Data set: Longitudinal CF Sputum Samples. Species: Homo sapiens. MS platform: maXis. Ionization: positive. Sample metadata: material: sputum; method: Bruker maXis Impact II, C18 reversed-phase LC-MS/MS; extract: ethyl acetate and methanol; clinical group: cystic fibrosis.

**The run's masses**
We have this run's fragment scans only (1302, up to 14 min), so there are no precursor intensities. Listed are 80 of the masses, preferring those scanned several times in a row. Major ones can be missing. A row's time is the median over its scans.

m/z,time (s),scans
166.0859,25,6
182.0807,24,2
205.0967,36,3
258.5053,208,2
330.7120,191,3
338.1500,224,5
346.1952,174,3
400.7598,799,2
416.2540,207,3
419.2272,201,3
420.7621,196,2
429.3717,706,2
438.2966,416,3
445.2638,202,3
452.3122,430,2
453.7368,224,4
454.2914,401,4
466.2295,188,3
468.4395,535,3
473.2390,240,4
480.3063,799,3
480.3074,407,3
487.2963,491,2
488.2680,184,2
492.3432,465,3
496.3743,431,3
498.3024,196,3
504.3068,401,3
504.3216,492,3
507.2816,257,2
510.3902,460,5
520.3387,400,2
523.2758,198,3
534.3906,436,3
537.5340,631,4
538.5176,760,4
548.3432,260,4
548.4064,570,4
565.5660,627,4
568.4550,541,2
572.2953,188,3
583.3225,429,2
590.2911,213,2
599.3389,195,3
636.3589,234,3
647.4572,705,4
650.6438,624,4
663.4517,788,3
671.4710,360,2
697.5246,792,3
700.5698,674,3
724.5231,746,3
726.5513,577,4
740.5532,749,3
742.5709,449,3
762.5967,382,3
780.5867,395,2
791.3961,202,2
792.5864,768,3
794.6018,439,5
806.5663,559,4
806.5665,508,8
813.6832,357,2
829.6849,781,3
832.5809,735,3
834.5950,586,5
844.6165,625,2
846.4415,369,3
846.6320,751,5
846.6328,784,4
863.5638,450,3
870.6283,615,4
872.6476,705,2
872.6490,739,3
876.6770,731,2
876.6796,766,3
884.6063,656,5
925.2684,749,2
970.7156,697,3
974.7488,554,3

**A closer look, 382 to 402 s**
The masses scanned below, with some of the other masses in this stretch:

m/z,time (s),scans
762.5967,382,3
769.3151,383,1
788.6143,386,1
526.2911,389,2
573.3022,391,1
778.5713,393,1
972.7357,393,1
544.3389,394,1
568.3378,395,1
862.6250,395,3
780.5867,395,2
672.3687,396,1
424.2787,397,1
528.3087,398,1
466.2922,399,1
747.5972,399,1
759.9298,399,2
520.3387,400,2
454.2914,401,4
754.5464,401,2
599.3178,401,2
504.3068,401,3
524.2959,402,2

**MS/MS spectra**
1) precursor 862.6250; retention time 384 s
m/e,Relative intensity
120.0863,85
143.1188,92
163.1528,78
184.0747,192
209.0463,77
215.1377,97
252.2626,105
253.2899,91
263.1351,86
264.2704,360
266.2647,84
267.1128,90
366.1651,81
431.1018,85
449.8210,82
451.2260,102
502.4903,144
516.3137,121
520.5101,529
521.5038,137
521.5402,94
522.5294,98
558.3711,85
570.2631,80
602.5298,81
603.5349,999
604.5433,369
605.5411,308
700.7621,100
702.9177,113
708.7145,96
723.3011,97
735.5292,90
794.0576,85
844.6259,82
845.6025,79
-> The ion is C46H88NO13+. A better scan would help confirm this.

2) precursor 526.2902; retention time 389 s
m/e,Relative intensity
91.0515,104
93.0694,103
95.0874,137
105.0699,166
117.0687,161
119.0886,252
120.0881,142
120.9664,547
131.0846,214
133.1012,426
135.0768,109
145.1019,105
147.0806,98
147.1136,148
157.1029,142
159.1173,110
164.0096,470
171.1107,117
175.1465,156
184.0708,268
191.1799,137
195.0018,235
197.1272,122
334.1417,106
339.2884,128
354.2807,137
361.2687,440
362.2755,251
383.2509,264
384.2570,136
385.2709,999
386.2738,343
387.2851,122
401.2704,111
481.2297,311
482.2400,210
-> The ion is C27H45NO7P+. A better scan would help confirm this.

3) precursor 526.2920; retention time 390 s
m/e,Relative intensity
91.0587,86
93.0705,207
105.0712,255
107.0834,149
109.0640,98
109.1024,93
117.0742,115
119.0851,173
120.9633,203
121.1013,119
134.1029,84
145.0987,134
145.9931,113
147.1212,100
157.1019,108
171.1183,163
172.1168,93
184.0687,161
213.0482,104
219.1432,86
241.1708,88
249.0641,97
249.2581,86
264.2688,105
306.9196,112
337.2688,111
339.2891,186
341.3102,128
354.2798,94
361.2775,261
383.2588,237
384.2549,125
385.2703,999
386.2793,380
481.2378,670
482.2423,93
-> The ion is C27H45NO7P+.

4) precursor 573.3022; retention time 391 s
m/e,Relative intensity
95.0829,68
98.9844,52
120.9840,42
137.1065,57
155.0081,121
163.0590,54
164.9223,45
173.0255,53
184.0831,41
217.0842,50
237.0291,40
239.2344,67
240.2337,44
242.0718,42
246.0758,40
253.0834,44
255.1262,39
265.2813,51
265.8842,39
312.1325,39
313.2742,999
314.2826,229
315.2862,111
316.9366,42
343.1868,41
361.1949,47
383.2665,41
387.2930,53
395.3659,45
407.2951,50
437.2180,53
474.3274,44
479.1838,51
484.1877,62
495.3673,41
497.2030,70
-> Ion formula probably C25H50O12P+. A better scan would help confirm this.

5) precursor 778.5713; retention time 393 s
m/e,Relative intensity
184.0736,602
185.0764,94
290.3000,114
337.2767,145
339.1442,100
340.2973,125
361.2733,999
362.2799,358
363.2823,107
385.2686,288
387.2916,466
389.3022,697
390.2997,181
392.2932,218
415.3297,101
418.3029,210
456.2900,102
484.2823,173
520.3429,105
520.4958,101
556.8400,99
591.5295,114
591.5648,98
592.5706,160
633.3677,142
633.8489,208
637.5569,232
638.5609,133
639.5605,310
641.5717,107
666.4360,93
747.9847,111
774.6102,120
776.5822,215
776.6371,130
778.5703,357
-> Ion formula probably C45H81NO7P+. Confidence 0.76. Likely class: Glycerophospholipids.
Assigned peaks:
337.2767 = C24H35N+•
361.2733 = C23H37O3+
362.2799 = C19H41NO3P+
385.2686 = C18H42O6P+
387.2916 = C28H37N+•
390.2997 = C24H40NO3+
392.2932 = C27H38NO+
484.2823 = C25H43NO6P+
638.5609 = C39H77NO3P+
778.5703 = C45H81NO7P+ (precursor)

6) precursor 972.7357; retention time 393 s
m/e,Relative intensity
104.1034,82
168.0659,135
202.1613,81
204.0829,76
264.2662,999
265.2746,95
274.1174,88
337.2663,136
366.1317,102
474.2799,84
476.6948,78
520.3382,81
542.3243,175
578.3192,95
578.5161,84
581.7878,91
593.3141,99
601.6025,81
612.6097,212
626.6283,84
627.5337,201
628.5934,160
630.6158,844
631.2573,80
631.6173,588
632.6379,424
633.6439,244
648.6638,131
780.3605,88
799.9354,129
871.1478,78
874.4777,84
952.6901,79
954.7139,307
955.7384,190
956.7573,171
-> The ion is C54H102NO13+. A better scan would help confirm this.

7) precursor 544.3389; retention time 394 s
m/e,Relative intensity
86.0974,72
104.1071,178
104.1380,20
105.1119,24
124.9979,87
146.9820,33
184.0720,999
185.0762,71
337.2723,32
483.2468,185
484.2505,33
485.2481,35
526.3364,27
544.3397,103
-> Ion C28H51NO7P+, likely [M+H]+ of C28H50NO7P; structure open. A better scan would help confirm this. Confidence 0.85.
Assigned peaks:
104.1071 = C5H14NO+
544.3397 = C28H51NO7P+ (precursor)

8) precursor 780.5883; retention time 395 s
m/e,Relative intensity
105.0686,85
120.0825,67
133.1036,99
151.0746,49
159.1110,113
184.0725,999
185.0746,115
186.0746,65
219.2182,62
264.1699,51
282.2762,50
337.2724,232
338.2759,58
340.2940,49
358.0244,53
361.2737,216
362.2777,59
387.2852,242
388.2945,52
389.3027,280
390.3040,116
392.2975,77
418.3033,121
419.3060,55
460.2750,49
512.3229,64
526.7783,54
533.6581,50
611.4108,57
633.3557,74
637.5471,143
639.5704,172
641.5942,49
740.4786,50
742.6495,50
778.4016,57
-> Ion formula probably C45H83NO7P+. Confidence 0.87.
Assigned peaks:
105.0686 = C8H9+
151.0746 = C9H11O2+
337.2724 = C21H37O3+
361.2737 = C23H37O3+
389.3027 = C25H41O3+
639.5704 = C43H75O3+

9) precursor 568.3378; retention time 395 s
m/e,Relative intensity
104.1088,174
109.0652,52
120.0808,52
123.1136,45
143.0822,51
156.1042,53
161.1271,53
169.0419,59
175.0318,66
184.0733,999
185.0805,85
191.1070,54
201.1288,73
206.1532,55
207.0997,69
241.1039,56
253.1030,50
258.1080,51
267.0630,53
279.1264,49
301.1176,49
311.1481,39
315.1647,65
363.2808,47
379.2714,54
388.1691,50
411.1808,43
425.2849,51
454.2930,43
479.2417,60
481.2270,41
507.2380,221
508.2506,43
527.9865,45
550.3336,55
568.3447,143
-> Likely the lipid LPC 22:6 (C30H50NO7P, [M+H]+). Confidence 0.74.
Assigned peaks:
109.0652 = C7H9O+
120.0808 = C8H10N+
185.0805 = C9H13O4+
191.1070 = C12H15O2+
206.1532 = C13H20NO+
267.0630 = C9H16O7P+
568.3447 = C30H51NO7P+ (precursor)

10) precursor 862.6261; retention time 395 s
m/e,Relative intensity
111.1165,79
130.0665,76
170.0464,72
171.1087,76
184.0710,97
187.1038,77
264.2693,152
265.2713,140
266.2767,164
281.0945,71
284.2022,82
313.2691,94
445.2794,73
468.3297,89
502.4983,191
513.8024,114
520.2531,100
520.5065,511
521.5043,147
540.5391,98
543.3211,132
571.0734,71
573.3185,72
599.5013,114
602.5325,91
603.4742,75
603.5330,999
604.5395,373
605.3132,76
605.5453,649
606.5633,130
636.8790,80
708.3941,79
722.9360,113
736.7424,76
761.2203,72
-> Ion formula probably C48H90NNaO8P+.
Assigned peaks:
111.1165 = C8H15+
502.4983 = C34H64NO+
603.4742 = C34H68O6P+
605.5453 = C37H74NaO4+

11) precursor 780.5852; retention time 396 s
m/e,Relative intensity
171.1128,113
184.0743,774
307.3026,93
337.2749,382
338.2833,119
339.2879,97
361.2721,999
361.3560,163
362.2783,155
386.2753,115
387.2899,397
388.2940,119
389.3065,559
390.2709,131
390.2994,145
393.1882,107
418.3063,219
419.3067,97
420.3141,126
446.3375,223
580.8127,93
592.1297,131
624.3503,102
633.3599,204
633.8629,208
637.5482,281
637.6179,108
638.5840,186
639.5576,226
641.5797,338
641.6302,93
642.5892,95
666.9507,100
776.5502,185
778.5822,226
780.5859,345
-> Ion formula probably C45H83NO7P+.
Assigned peaks:
337.2749 = C24H35N+•
338.2833 = C24H36N+
339.2879 = C21H39O3+
361.2721 = C23H37O3+
389.3065 = C28H39N+•
390.2994 = C24H40NO3+
418.3063 = C22H45NO4P+
446.3375 = C24H49NO4P+
638.5840 = C43H76NO2+
639.5576 = C42H73NO3+•

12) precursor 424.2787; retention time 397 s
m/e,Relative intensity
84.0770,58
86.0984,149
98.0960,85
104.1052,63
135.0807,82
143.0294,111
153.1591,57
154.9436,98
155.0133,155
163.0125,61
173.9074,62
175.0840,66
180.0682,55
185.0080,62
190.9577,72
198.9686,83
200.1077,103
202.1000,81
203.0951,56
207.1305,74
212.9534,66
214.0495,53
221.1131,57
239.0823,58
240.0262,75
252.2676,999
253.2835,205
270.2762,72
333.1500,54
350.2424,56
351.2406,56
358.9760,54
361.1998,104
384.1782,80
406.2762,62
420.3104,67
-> By mass alone: 135.0807 C9H11O+, 98.0960 C6H12N+.

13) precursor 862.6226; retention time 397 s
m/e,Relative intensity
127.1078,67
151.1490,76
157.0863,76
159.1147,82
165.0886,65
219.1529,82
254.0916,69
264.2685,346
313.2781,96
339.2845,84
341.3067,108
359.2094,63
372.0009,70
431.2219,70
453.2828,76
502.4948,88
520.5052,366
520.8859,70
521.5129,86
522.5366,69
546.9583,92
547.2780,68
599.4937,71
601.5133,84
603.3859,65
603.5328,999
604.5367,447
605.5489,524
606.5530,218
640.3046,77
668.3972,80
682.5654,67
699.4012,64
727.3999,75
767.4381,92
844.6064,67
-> Ion C46H88NO13+, likely [M+H]+ of C46H87NO13; structure open. Confidence 0.74.
Assigned peaks:
157.0863 = C8H13O3+
264.2685 = C18H34N+
341.3067 = C24H39N+•
431.2219 = C28H31O4+
453.2828 = C25H41O7+
502.4948 = C34H64NO+
520.5052 = C34H66NO2+
603.5328 = C39H71O4+
605.5489 = C39H73O4+

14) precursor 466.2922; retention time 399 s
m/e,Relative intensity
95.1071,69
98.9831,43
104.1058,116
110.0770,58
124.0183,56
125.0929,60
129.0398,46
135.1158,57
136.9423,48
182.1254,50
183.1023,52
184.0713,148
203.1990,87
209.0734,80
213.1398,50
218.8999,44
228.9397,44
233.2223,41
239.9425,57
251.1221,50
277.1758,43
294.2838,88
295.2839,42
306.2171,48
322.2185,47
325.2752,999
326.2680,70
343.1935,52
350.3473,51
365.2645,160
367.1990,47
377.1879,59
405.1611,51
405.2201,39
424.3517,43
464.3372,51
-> The ion is C22H45NO7P+.

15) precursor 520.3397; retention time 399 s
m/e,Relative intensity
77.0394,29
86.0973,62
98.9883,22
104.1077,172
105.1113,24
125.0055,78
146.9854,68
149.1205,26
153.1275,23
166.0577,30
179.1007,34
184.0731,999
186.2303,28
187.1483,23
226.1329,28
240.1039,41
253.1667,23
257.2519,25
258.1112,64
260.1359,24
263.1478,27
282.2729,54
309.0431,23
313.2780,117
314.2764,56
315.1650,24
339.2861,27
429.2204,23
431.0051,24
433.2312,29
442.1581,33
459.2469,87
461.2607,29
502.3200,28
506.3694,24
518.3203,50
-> A weak lead: LPC 18:2, C26H50NO7P, [M+H]+. A better scan would help confirm this. Confidence 0.69.
Assigned peaks:
258.1112 = C15H16NO3+

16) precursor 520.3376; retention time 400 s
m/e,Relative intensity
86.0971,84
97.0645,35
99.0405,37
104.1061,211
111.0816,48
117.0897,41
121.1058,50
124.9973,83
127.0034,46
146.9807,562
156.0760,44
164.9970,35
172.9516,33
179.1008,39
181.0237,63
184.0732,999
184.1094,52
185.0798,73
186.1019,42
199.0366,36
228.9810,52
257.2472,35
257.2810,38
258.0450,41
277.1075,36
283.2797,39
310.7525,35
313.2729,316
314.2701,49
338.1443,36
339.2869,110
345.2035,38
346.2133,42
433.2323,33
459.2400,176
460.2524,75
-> A weak lead: LPC 18:2, C26H50NO7P, [M+H]+. A better scan would help confirm this. Confidence 0.69.
Assigned peaks:
86.0971 = C5H12N+
104.1061 = C5H14NO+
117.0897 = C6H13O2+
184.1094 = C6H19NO3P+
185.0798 = C9H13O4+
313.2729 = C19H37O3+
346.2133 = C17H33NO4P+

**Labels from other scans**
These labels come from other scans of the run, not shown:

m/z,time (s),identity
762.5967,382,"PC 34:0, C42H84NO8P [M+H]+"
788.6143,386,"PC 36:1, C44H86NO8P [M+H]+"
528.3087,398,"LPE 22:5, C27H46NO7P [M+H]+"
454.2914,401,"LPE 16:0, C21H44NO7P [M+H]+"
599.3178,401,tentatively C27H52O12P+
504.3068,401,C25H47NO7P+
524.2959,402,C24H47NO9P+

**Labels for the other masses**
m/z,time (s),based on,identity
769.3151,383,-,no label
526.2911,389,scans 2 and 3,probably C27H45NO7P+
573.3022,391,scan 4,tentatively C25H50O12P+
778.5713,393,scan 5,tentatively C45H81NO7P+
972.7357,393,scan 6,probably C54H102NO13+
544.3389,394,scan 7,probably C28H50NO7P [M+H]+
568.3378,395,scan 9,"likely LPC 22:6, C30H50NO7P [M+H]+"
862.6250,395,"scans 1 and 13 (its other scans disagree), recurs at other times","probably C46H87NO13 [M+H]+ (perhaps background, or a peak's tail)"
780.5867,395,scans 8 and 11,tentatively C45H83NO7P+
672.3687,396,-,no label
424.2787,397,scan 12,no label
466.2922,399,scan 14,probably C22H45NO7P+
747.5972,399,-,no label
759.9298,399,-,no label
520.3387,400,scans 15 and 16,"tentatively LPC 18:2, C26H50NO7P [M+H]+"
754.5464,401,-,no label